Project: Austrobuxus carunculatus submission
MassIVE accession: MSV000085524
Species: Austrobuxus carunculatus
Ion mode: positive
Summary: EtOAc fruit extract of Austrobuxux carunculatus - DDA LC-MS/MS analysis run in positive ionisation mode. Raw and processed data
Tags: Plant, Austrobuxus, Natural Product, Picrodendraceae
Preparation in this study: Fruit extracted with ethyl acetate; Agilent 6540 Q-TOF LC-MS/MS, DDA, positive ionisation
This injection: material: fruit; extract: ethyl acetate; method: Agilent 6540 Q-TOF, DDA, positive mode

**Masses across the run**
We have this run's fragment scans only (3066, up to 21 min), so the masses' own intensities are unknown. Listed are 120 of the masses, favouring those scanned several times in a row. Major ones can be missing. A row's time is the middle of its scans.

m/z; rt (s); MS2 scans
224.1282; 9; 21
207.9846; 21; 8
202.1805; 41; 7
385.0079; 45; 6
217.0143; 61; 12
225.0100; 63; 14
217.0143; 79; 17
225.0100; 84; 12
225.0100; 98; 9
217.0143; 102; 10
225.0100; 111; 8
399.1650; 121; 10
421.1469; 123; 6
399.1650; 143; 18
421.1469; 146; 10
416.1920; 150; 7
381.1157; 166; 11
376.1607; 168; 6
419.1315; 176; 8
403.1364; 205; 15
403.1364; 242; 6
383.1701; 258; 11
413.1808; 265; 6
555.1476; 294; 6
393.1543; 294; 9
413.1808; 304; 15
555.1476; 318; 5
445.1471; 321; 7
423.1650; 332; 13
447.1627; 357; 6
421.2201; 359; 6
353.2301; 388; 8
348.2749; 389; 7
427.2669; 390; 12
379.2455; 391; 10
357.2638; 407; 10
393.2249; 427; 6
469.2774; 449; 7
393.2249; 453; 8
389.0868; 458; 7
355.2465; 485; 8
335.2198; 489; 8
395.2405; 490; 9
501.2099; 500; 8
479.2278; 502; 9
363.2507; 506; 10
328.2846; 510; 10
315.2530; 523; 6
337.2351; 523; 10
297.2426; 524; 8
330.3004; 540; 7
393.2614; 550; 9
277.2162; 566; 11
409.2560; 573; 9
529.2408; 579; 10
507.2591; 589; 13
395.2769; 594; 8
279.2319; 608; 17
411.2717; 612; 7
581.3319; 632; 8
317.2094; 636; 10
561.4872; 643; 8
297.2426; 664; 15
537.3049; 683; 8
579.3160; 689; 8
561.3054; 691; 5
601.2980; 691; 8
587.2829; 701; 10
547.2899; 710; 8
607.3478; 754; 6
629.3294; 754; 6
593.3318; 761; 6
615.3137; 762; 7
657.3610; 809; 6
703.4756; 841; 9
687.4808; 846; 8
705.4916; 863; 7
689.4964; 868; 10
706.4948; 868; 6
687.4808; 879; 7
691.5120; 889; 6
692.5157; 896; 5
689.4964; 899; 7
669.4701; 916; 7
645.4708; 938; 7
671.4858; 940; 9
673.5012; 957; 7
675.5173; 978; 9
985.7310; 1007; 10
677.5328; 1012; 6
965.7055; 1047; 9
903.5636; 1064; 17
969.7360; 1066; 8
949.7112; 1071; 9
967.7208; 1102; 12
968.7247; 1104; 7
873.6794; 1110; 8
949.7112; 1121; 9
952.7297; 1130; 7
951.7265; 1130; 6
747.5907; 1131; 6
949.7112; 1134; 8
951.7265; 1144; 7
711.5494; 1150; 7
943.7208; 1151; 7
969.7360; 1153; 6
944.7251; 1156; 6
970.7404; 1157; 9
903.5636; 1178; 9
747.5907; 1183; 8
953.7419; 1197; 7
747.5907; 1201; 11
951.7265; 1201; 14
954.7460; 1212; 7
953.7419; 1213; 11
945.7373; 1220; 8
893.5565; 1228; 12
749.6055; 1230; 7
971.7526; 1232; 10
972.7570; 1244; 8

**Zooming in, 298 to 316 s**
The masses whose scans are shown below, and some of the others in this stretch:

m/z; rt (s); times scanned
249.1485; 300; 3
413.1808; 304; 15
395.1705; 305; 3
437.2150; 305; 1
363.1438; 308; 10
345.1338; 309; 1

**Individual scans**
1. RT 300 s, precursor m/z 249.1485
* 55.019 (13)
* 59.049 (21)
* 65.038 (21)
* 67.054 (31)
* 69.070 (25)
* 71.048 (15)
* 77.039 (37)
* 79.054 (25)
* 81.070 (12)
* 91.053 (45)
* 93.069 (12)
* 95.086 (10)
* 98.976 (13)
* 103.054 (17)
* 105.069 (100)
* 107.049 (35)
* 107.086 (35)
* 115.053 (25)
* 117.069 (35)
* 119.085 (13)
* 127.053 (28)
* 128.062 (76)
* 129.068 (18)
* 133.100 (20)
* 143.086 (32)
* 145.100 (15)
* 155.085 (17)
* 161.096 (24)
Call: Likely formula C15H20O3 ([M+H]+, ion C15H21O3+). (p = 0.92). Likely class: Prenol lipids.
Peak assignments: 161.096 C11H13O+ | 155.085 C12H11+ | 145.100 C11H13+ | 143.086 C11H11+ | 133.100 C10H13+ | 128.062 C10H8+• | 127.053 C10H7+ | 119.085 C9H11+ | 117.069 C9H9+ | 115.053 C9H7+ | 107.086 C8H11+ | 107.049 C7H7O+ | 105.069 C8H9+ | 103.054 C8H7+ | 95.086 C7H11+ | 91.053 C7H7+ | 81.070 C6H9+ | 79.054 C6H7+ | 77.039 C6H5+ | 71.048 C4H7O+ | 69.070 C5H9+ | 67.054 C5H7+ | 65.038 C5H5+ | 59.049 C3H7O+ | 55.019 C3H3O+

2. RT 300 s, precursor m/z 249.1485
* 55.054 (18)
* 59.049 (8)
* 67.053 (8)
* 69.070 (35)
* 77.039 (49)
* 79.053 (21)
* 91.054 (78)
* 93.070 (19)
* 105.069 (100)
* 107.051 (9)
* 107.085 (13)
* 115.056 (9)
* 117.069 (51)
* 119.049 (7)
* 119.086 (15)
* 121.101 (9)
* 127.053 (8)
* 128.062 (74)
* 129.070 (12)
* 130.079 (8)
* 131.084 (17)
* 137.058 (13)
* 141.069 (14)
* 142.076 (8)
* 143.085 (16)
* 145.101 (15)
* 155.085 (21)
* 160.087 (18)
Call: Likely formula C15H20O3 ([M+H]+, ion C15H21O3+). (p = 0.93). Likely class: Prenol lipids.
Peak assignments: 155.085 C12H11+ | 145.101 C11H13+ | 143.085 C11H11+ | 129.070 C10H9+ | 128.062 C10H8+• | 121.101 C9H13+ | 119.086 C9H11+ | 119.049 C8H7O+ | 117.069 C9H9+ | 107.085 C8H11+ | 105.069 C8H9+ | 93.070 C7H9+ | 91.054 C7H7+ | 79.053 C6H7+ | 77.039 C6H5+ | 69.070 C5H9+ | 59.049 C3H7O+ | 55.054 C4H7+

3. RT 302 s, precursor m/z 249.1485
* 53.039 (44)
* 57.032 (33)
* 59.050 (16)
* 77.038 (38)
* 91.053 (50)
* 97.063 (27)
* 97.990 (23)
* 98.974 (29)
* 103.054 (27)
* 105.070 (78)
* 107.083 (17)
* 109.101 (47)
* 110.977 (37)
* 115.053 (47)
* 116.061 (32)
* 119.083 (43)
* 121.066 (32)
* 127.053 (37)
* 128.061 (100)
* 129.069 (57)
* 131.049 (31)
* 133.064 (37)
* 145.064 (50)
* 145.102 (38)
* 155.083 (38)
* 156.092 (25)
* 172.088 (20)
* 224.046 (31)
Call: Likely formula C15H20O3 ([M+H]+, ion C15H21O3+). (p = 0.73).
Structure candidates for C15H20O3 [M+H]+, most likely first: Micheliolide, C=C1C(=O)OC2C1CCC(C)=C1CCC(C)(O)C12 0.11 | C=C1C(=O)OC2CC3(C)C(CCC(C)=O)C3CC12 0.03 | something else 0.86
Peak assignments: 172.088 C12H12O+• | 145.064 C10H9O+ | 133.064 C9H9O+ | 131.049 C9H7O+ | 129.069 C10H9+ | 128.061 C10H8+• | 109.101 C8H13+ | 105.070 C8H9+ | 103.054 C8H7+ | 91.053 C7H7+ | 77.038 C6H5+ | 59.050 C3H7O+ | 57.032 C3H5O+ | 53.039 C4H5+

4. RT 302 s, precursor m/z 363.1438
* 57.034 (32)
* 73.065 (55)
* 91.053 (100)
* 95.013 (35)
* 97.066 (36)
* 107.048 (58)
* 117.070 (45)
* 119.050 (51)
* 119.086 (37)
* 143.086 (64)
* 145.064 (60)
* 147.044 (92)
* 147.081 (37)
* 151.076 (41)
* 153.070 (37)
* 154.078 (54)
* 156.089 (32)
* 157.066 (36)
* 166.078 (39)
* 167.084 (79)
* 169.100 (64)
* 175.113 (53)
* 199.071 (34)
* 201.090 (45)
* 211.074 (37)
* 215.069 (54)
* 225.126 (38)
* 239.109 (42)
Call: Ion formula C19H23O7+; adduct and structure open. (p = 0.91).
Peak assignments: 215.069 C13H11O3+ | 201.090 C13H13O2+ | 166.078 C13H10+• | 157.066 C11H9O+ | 154.078 C12H10+• | 153.070 C12H9+ | 151.076 C9H11O2+ | 147.081 C10H11O+ | 147.044 C9H7O2+ | 145.064 C10H9O+ | 143.086 C11H11+ | 119.086 C9H11+ | 119.050 C8H7O+ | 117.070 C9H9+ | 107.048 C7H7O+ | 95.013 C5H3O2+ | 91.053 C7H7+ | 73.065 C4H9O+ | 57.034 C3H5O+

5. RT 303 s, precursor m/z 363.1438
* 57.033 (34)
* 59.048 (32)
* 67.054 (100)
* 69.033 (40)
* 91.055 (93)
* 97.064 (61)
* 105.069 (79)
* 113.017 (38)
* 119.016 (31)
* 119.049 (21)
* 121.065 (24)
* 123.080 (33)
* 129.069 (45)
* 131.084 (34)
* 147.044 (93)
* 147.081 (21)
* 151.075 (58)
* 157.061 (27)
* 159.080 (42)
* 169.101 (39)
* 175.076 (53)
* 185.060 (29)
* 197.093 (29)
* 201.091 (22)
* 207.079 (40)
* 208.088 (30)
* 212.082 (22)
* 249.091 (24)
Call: Likely formula C19H22O7 ([M+H]+, ion C19H23O7+). (p = 1.00).
Structure candidates for C19H22O7 [M+H]+, most likely first: Cochliomycin D, COc1cc(O)c2c(c1)C=CCC(O)C(O)C(=O)C=CCC(C)OC2=O 0.45 | CC1CC(=O)OC1C(C)(O)C=CC1=CC2=CC(=O)C(C)(O)C(O)C2=CO1 0.05 | something else 0.50
Peak assignments: 249.091 C17H13O2+ | 208.088 C15H12O+• | 201.091 C13H13O2+ | 185.060 C12H9O2+ | 169.101 C13H13+ | 159.080 C11H11O+ | 151.075 C9H11O2+ | 147.081 C10H11O+ | 147.044 C9H7O2+ | 129.069 C10H9+ | 123.080 C8H11O+ | 121.065 C8H9O+ | 119.049 C8H7O+ | 105.069 C8H9+ | 97.064 C6H9O+ | 91.055 C7H7+ | 69.033 C4H5O+ | 67.054 C5H7+ | 57.033 C3H5O+

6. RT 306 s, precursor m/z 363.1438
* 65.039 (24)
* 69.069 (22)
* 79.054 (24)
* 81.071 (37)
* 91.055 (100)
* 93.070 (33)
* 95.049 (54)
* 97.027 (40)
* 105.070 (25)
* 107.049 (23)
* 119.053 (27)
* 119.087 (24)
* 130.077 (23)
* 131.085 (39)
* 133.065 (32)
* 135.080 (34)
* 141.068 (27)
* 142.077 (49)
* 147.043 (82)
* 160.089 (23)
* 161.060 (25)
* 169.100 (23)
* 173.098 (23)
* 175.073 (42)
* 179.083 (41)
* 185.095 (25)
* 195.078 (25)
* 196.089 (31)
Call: Likely formula C19H22O7 ([M+H]+, ion C19H23O7+). (p = 0.77).
Peak assignments: 185.095 C13H13O+ | 169.100 C13H13+ | 161.060 C10H9O2+ | 147.043 C9H7O2+ | 135.080 C9H11O+ | 133.065 C9H9O+ | 131.085 C10H11+ | 130.077 C10H10+• | 107.049 C7H7O+ | 105.070 C8H9+ | 95.049 C6H7O+ | 93.070 C7H9+ | 91.055 C7H7+ | 79.054 C6H7+ | 69.069 C5H9+ | 65.039 C5H5+

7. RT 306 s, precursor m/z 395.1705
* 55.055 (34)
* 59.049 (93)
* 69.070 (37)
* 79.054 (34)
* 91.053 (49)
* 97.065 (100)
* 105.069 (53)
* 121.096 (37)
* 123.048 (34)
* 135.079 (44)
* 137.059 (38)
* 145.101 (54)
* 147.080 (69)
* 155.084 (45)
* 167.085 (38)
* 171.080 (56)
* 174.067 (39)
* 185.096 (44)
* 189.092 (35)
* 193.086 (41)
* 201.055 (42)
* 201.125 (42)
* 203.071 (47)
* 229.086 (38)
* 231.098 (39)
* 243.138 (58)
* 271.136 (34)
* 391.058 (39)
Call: Ion formula probably C20H27O8+. (p = 0.87).
Peak assignments: 243.138 C16H19O2+ | 229.086 C14H13O3+ | 203.071 C12H11O3+ | 201.055 C12H9O3+ | 193.086 C11H13O3+ | 185.096 C13H13O+ | 174.067 C11H10O2+• | 171.080 C12H11O+ | 167.085 C13H11+ | 147.080 C10H11O+ | 145.101 C11H13+ | 137.059 C8H9O2+ | 135.079 C9H11O+ | 105.069 C8H9+ | 97.065 C6H9O+ | 79.054 C6H7+ | 69.070 C5H9+ | 59.049 C3H7O+ | 55.055 C4H7+

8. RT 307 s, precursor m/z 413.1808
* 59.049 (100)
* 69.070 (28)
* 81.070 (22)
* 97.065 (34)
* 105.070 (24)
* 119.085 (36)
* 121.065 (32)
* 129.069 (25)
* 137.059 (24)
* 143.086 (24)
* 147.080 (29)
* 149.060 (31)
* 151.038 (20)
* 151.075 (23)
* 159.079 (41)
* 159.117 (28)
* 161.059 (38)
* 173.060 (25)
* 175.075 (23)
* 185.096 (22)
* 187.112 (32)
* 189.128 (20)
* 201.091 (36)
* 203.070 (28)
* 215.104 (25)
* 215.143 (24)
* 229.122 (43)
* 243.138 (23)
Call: Likely formula C20H28O9 ([M+H]+, ion C20H29O9+). (p = 0.97).
Structure candidates for C20H28O9 [M+H]+, most likely first: Austrobuxusin K, COC(C)C1(O)CC2(OC1=O)C1OC1C1(O)C3C(=O)OC(C3C(C)C)C(O)C21C 0.20 | CC1COC2CC34C5OC(=O)C3(OC3OC(O)C(O)C34C(C(C)(C)C)C5O)C12O 0.06 | COC1C2OC(=O)C(C3C4OC4C4(CC(O)(C(C)O)C(=O)O4)C13C)C2(O)C(C)C 0.06 | COC1C(O)C2C(=C3C(O)C(O)C4(CC(C(C)O)C(=O)O4)C31C)C(=O)OC2(C)C 0.06 | COC1C2OC(=O)C(C2(O)C(C)C)C2(O)C3OC3C3(CC(C(C)O)C(=O)O3)C12C (in silico) 0.03 | something else 0.59
Peak assignments: 243.138 C16H19O2+ | 229.122 C15H17O2+ | 215.143 C15H19O+ | 203.070 C12H11O3+ | 201.091 C13H13O2+ | 187.112 C13H15O+ | 185.096 C13H13O+ | 175.075 C11H11O2+ | 173.060 C11H9O2+ | 161.059 C10H9O2+ | 159.117 C12H15+ | 159.079 C11H11O+ | 151.075 C9H11O2+ | 149.060 C9H9O2+ | 147.080 C10H11O+ | 143.086 C11H11+ | 137.059 C8H9O2+ | 129.069 C10H9+ | 121.065 C8H9O+ | 119.085 C9H11+ | 105.070 C8H9+ | 97.065 C6H9O+ | 81.070 C6H9+ | 69.070 C5H9+ | 59.049 C3H7O+

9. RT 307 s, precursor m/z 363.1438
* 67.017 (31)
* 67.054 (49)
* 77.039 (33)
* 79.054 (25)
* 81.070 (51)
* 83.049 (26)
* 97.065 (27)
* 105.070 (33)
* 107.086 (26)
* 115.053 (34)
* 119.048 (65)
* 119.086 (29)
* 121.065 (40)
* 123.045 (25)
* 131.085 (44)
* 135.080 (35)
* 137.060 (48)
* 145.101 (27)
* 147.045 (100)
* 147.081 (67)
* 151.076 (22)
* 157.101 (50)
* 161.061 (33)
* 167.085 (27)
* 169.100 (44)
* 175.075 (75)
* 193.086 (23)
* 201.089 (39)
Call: Likely formula C19H22O7 ([M+H]+, ion C19H23O7+). (p = 0.92).
Structure candidates for C19H22O7 [M+H]+, most likely first: CC(CO)C1OC(=O)C=C2C3(C)CC4OC4C4(C)C(=O)OC(C34)C3OC213 0.07 | CC1CC(C)C(=O)C2OC2C2C(O)C3OC4=C(C(=O)OC42CC3C)C1=O 0.05 | something else 0.88
Peak assignments: 193.086 C11H13O3+ | 175.075 C11H11O2+ | 167.085 C13H11+ | 157.101 C12H13+ | 151.076 C9H11O2+ | 147.081 C10H11O+ | 147.045 C9H7O2+ | 145.101 C11H13+ | 137.060 C8H9O2+ | 135.080 C9H11O+ | 131.085 C10H11+ | 121.065 C8H9O+ | 119.086 C9H11+ | 119.048 C8H7O+ | 115.053 C9H7+ | 107.086 C8H11+ | 105.070 C8H9+ | 97.065 C6H9O+ | 83.049 C5H7O+ | 81.070 C6H9+ | 79.054 C6H7+ | 77.039 C6H5+ | 67.054 C5H7+ | 67.017 C4H3O+

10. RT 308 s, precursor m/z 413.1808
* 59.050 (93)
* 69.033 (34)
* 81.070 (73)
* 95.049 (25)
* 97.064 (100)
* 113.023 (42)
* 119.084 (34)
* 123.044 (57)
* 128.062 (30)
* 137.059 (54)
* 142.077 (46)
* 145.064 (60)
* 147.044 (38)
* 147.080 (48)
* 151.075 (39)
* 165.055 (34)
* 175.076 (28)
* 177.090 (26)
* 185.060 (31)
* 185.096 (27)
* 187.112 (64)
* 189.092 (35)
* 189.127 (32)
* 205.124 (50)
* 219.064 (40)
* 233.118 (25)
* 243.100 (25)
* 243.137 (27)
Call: [M+H]+ of C20H28O9; best candidate, uncertain: Austrobuxusin K, COC(C)C1(O)CC2(OC1=O)C1OC1C1(O)C3C(=O)OC(C3C(C)C)C(O)C21C. (p = 0.50).
Structure candidates for C20H28O9 [M+H]+, most likely first: Austrobuxusin K, COC(C)C1(O)CC2(OC1=O)C1OC1C1(O)C3C(=O)OC(C3C(C)C)C(O)C21C 0.50 | COC1C(O)C2C(=C3C(O)C(O)C4(CC(C(C)O)C(=O)O4)C31C)C(=O)OC2(C)C 0.05 | COC1C2OC(=O)C(C2(O)C(C)C)C2(O)C3OC3C3(CC(C(C)O)C(=O)O3)C12C (in silico) 0.03 | something else 0.42
Peak assignments: 233.118 C14H17O3+ | 219.064 C12H11O4+ | 189.127 C13H17O+ | 189.092 C12H13O2+ | 187.112 C13H15O+ | 185.096 C13H13O+ | 185.060 C12H9O2+ | 177.090 C11H13O2+ | 165.055 C9H9O3+ | 151.075 C9H11O2+ | 147.080 C10H11O+ | 147.044 C9H7O2+ | 145.064 C10H9O+ | 142.077 C11H10+• | 137.059 C8H9O2+ | 128.062 C10H8+• | 123.044 C7H7O2+ | 113.023 C5H5O3+ | 97.064 C6H9O+ | 95.049 C6H7O+ | 81.070 C6H9+ | 69.033 C4H5O+ | 59.050 C3H7O+

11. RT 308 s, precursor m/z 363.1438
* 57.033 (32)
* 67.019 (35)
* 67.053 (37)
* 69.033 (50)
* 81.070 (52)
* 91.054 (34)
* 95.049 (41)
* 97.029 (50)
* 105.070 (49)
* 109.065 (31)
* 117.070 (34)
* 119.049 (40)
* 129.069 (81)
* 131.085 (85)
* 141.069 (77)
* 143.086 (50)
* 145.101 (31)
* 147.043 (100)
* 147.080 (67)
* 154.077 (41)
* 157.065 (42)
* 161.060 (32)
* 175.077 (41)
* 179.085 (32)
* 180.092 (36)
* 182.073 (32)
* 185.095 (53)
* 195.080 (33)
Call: Ion formula C19H23O7+; adduct and structure open. (p = 0.99).
Peak assignments: 195.080 C14H11O+ | 182.073 C13H10O+• | 180.092 C14H12+• | 179.085 C14H11+ | 161.060 C10H9O2+ | 157.065 C11H9O+ | 154.077 C12H10+• | 147.080 C10H11O+ | 145.101 C11H13+ | 143.086 C11H11+ | 141.069 C11H9+ | 131.085 C10H11+ | 129.069 C10H9+ | 119.049 C8H7O+ | 117.070 C9H9+ | 109.065 C7H9O+ | 105.070 C8H9+ | 97.029 C5H5O2+ | 95.049 C6H7O+ | 91.054 C7H7+ | 81.070 C6H9+ | 69.033 C4H5O+ | 67.053 C5H7+ | 57.033 C3H5O+

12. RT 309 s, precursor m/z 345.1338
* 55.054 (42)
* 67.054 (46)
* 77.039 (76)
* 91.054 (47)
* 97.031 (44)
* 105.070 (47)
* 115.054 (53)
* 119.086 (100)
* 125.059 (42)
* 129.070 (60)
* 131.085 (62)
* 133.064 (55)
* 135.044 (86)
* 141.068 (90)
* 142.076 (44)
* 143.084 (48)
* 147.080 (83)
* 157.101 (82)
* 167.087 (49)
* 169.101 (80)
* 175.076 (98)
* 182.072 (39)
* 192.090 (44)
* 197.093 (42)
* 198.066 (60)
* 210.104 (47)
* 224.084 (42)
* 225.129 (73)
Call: Ion formula probably C19H21O6+. (p = 0.84).
Peak assignments: 224.084 C15H12O2+• | 210.104 C15H14O+• | 182.072 C13H10O+• | 175.076 C11H11O2+ | 169.101 C13H13+ | 157.101 C12H13+ | 147.080 C10H11O+ | 135.044 C8H7O2+ | 131.085 C10H11+ | 129.070 C10H9+ | 125.059 C7H9O2+ | 119.086 C9H11+ | 115.054 C9H7+ | 105.070 C8H9+ | 91.054 C7H7+ | 77.039 C6H5+ | 67.054 C5H7+ | 55.054 C4H7+

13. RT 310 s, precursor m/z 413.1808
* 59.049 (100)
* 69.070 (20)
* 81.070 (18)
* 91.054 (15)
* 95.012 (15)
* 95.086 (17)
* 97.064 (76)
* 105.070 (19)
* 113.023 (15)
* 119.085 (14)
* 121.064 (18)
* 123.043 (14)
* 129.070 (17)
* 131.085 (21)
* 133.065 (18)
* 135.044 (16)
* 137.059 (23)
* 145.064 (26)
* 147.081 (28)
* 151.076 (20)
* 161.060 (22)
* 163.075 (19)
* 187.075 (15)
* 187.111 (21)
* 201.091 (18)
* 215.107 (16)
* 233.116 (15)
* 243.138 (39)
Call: Likely formula C20H28O9 ([M+H]+, ion C20H29O9+). (p = 0.95).
Structure candidates for C20H28O9 [M+H]+, most likely first: Austrobuxusin K, COC(C)C1(O)CC2(OC1=O)C1OC1C1(O)C3C(=O)OC(C3C(C)C)C(O)C21C 0.15 | something else 0.85
Peak assignments: 243.138 C16H19O2+ | 215.107 C14H15O2+ | 201.091 C13H13O2+ | 187.111 C13H15O+ | 187.075 C12H11O2+ | 163.075 C10H11O2+ | 161.060 C10H9O2+ | 151.076 C9H11O2+ | 147.081 C10H11O+ | 145.064 C10H9O+ | 137.059 C8H9O2+ | 135.044 C8H7O2+ | 133.065 C9H9O+ | 131.085 C10H11+ | 129.070 C10H9+ | 123.043 C7H7O2+ | 121.064 C8H9O+ | 119.085 C9H11+ | 113.023 C5H5O3+ | 105.070 C8H9+ | 97.064 C6H9O+ | 95.086 C7H11+ | 95.012 C5H3O2+ | 91.054 C7H7+ | 81.070 C6H9+ | 69.070 C5H9+ | 59.049 C3H7O+

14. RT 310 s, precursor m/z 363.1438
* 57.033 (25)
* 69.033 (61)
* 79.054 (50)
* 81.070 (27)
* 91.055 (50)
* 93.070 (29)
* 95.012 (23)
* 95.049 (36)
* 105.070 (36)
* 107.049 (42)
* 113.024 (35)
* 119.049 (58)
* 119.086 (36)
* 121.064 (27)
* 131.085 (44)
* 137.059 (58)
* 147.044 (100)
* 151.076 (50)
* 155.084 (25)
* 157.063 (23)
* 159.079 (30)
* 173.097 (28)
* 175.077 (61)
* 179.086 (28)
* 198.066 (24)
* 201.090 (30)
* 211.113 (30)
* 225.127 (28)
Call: Likely formula C19H22O7 ([M+H]+, ion C19H23O7+). (p = 0.75).
Peak assignments: 225.127 C16H17O+ | 201.090 C13H13O2+ | 198.066 C13H10O2+• | 179.086 C14H11+ | 173.097 C12H13O+ | 159.079 C11H11O+ | 151.076 C9H11O2+ | 147.044 C9H7O2+ | 137.059 C8H9O2+ | 131.085 C10H11+ | 121.064 C8H9O+ | 119.086 C9H11+ | 119.049 C8H7O+ | 113.024 C5H5O3+ | 107.049 C7H7O+ | 105.070 C8H9+ | 95.049 C6H7O+ | 95.012 C5H3O2+ | 93.070 C7H9+ | 91.055 C7H7+ | 81.070 C6H9+ | 79.054 C6H7+ | 69.033 C4H5O+ | 57.033 C3H5O+

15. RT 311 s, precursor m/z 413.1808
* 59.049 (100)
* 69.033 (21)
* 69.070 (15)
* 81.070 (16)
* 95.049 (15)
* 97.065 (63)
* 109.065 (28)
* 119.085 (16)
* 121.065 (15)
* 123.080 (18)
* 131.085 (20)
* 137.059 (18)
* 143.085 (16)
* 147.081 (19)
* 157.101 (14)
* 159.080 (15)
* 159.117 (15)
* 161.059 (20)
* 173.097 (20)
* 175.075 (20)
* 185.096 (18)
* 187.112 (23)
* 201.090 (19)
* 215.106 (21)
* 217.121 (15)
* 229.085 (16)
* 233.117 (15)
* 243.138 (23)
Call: Likely formula C20H28O9 ([M+H]+, ion C20H29O9+). (p = 0.95). Likely class: Lactones.
Structure candidates for C20H28O9 [M+H]+, most likely first: Austrobuxusin K, COC(C)C1(O)CC2(OC1=O)C1OC1C1(O)C3C(=O)OC(C3C(C)C)C(O)C21C 0.15 | something else 0.85
Peak assignments: 243.138 C16H19O2+ | 233.117 C14H17O3+ | 217.121 C14H17O2+ | 215.106 C14H15O2+ | 201.090 C13H13O2+ | 187.112 C13H15O+ | 185.096 C13H13O+ | 175.075 C11H11O2+ | 173.097 C12H13O+ | 161.059 C10H9O2+ | 159.117 C12H15+ | 159.080 C11H11O+ | 157.101 C12H13+ | 147.081 C10H11O+ | 143.085 C11H11+ | 137.059 C8H9O2+ | 131.085 C10H11+ | 123.080 C8H11O+ | 121.065 C8H9O+ | 119.085 C9H11+ | 109.065 C7H9O+ | 97.065 C6H9O+ | 95.049 C6H7O+ | 81.070 C6H9+ | 69.070 C5H9+ | 69.033 C4H5O+ | 59.049 C3H7O+

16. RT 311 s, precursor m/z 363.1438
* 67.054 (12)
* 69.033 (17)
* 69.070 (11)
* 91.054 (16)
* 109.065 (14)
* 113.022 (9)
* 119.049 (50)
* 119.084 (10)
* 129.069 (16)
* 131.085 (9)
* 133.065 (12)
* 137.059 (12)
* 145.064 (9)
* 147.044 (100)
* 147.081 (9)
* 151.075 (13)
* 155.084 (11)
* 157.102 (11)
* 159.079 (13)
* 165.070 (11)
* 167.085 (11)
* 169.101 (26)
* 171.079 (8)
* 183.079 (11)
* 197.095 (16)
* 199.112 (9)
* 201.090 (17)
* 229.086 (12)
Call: Likely formula C19H22O7 ([M+H]+, ion C19H23O7+). (p = 0.92).
Structure candidates for C19H22O7 [M+H]+, most likely first: COC1CC2C(OC(=O)C=Cc3ccc(O)cc3)CC3(O)COC(O1)C23 0.12 | something else 0.88
Peak assignments: 229.086 C14H13O3+ | 201.090 C13H13O2+ | 199.112 C14H15O+ | 197.095 C14H13O+ | 171.079 C12H11O+ | 169.101 C13H13+ | 167.085 C13H11+ | 165.070 C13H9+ | 159.079 C11H11O+ | 157.102 C12H13+ | 151.075 C9H11O2+ | 147.081 C10H11O+ | 147.044 C9H7O2+ | 145.064 C10H9O+ | 137.059 C8H9O2+ | 133.065 C9H9O+ | 131.085 C10H11+ | 129.069 C10H9+ | 119.084 C9H11+ | 119.049 C8H7O+ | 109.065 C7H9O+ | 91.054 C7H7+ | 69.070 C5H9+ | 69.033 C4H5O+ | 67.054 C5H7+

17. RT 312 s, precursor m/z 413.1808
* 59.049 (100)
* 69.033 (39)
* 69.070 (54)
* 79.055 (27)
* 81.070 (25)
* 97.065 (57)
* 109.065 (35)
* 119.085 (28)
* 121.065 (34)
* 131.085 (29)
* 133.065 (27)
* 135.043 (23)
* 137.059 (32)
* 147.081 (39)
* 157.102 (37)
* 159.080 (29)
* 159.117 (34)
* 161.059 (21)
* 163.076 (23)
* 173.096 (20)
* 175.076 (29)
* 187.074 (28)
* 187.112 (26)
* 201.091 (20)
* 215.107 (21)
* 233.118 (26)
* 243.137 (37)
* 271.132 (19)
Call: Likely formula C20H28O9 ([M+H]+, ion C20H29O9+). (p = 0.96).
Structure candidates for C20H28O9 [M+H]+, most likely first: Austrobuxusin K, COC(C)C1(O)CC2(OC1=O)C1OC1C1(O)C3C(=O)OC(C3C(C)C)C(O)C21C 0.15 | something else 0.85
Peak assignments: 271.132 C17H19O3+ | 243.137 C16H19O2+ | 233.118 C14H17O3+ | 201.091 C13H13O2+ | 187.112 C13H15O+ | 187.074 C12H11O2+ | 175.076 C11H11O2+ | 173.096 C12H13O+ | 163.076 C10H11O2+ | 161.059 C10H9O2+ | 159.117 C12H15+ | 159.080 C11H11O+ | 157.102 C12H13+ | 147.081 C10H11O+ | 137.059 C8H9O2+ | 135.043 C8H7O2+ | 133.065 C9H9O+ | 131.085 C10H11+ | 121.065 C8H9O+ | 119.085 C9H11+ | 109.065 C7H9O+ | 97.065 C6H9O+ | 81.070 C6H9+ | 79.055 C6H7+ | 69.070 C5H9+ | 69.033 C4H5O+ | 59.049 C3H7O+

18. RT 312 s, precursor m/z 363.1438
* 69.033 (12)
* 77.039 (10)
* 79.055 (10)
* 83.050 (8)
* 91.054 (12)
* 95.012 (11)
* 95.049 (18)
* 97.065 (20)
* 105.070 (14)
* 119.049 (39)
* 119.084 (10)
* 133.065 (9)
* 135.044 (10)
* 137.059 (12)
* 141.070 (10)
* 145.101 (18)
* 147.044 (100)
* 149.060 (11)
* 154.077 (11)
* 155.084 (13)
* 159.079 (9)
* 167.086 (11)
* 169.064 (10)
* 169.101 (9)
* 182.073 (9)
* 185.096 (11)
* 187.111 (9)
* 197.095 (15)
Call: Likely formula C19H22O7 ([M+H]+, ion C19H23O7+). (p = 0.73).
Structure candidates for C19H22O7 [M+H]+, most likely first: COC1CC2C(OC(=O)C=Cc3ccc(O)cc3)CC3(O)COC(O1)C23 0.42 | something else 0.58
Peak assignments: 187.111 C13H15O+ | 185.096 C13H13O+ | 169.101 C13H13+ | 169.064 C12H9O+ | 167.086 C13H11+ | 154.077 C12H10+• | 149.060 C9H9O2+ | 147.044 C9H7O2+ | 145.101 C11H13+ | 141.070 C11H9+ | 137.059 C8H9O2+ | 135.044 C8H7O2+ | 133.065 C9H9O+ | 119.049 C8H7O+ | 105.070 C8H9+ | 97.065 C6H9O+ | 95.049 C6H7O+ | 95.012 C5H3O2+ | 91.054 C7H7+ | 83.050 C5H7O+ | 79.055 C6H7+ | 77.039 C6H5+ | 69.033 C4H5O+

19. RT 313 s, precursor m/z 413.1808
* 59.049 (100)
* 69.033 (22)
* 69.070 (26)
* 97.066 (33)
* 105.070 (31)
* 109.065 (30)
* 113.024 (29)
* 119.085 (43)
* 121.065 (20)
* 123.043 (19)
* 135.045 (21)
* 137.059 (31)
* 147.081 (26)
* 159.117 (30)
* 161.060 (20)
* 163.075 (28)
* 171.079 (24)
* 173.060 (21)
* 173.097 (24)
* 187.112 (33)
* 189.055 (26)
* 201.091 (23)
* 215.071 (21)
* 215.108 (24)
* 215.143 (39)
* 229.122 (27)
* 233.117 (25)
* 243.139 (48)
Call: [M+H]+ of C20H28O9; best candidate, uncertain: Austrobuxusin K, COC(C)C1(O)CC2(OC1=O)C1OC1C1(O)C3C(=O)OC(C3C(C)C)C(O)C21C. (p = 0.50).
Structure candidates for C20H28O9 [M+H]+, most likely first: Austrobuxusin K, COC(C)C1(O)CC2(OC1=O)C1OC1C1(O)C3C(=O)OC(C3C(C)C)C(O)C21C 0.50 | COC1C(O)C2C(=C3C(O)C(O)C4(CC(C(C)O)C(=O)O4)C31C)C(=O)OC2(C)C 0.09 | CC1COC2CC34C5OC(=O)C3(OC3OC(O)C(O)C34C(C(C)(C)C)C5O)C12O 0.07 | COC1C2OC(=O)C(C2C(C)(C)O)C2(O)C3OC3C3(CC(C(C)O)C(=O)O3)C12C 0.04 | COC1C2OC(=O)C(C2(O)C(C)C)C2(O)C3OC3C3(CC(C(C)O)C(=O)O3)C12C (in silico) 0.03 | something else 0.27
Peak assignments: 243.139 C16H19O2+ | 233.117 C14H17O3+ | 229.122 C15H17O2+ | 215.143 C15H19O+ | 215.071 C13H11O3+ | 201.091 C13H13O2+ | 189.055 C11H9O3+ | 187.112 C13H15O+ | 173.097 C12H13O+ | 173.060 C11H9O2+ | 171.079 C12H11O+ | 163.075 C10H11O2+ | 161.060 C10H9O2+ | 159.117 C12H15+ | 147.081 C10H11O+ | 137.059 C8H9O2+ | 135.045 C8H7O2+ | 123.043 C7H7O2+ | 121.065 C8H9O+ | 119.085 C9H11+ | 113.024 C5H5O3+ | 109.065 C7H9O+ | 105.070 C8H9+ | 69.070 C5H9+ | 69.033 C4H5O+ | 59.049 C3H7O+

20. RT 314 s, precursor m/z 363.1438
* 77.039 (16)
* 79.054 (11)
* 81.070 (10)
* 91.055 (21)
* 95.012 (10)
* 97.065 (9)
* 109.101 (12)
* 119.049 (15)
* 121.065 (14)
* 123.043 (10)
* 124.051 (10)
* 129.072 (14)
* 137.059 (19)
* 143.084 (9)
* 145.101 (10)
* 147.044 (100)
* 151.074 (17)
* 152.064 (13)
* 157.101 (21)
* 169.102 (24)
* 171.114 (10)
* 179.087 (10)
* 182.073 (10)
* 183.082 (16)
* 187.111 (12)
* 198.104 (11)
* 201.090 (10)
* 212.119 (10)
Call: Likely formula C19H22O7 ([M+H]+, ion C19H23O7+). (p = 0.84).
Structure candidates for C19H22O7 [M+H]+, most likely first: COC1CC2C(OC(=O)C=Cc3ccc(O)cc3)CC3(O)COC(O1)C23 0.20 | something else 0.80
Peak assignments: 201.090 C13H13O2+ | 198.104 C14H14O+• | 187.111 C13H15O+ | 169.102 C13H13+ | 157.101 C12H13+ | 147.044 C9H7O2+ | 145.101 C11H13+ | 143.084 C11H11+ | 137.059 C8H9O2+ | 124.051 C7H8O2+• | 123.043 C7H7O2+ | 121.065 C8H9O+ | 119.049 C8H7O+ | 109.101 C8H13+ | 97.065 C6H9O+ | 95.012 C5H3O2+ | 81.070 C6H9+ | 79.054 C6H7+ | 77.039 C6H5+

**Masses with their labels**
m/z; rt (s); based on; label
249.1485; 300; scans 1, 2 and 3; probably C15H20O3 [M+H]+
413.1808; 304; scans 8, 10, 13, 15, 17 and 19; tentatively Austrobuxusin K, C20H28O9 [M+H]+
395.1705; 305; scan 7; tentatively C20H27O8+
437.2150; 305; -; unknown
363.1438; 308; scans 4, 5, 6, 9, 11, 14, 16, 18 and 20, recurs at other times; probably C19H22O7 [M+H]+ (perhaps background, or a peak's tail)
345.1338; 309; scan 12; tentatively C19H21O6+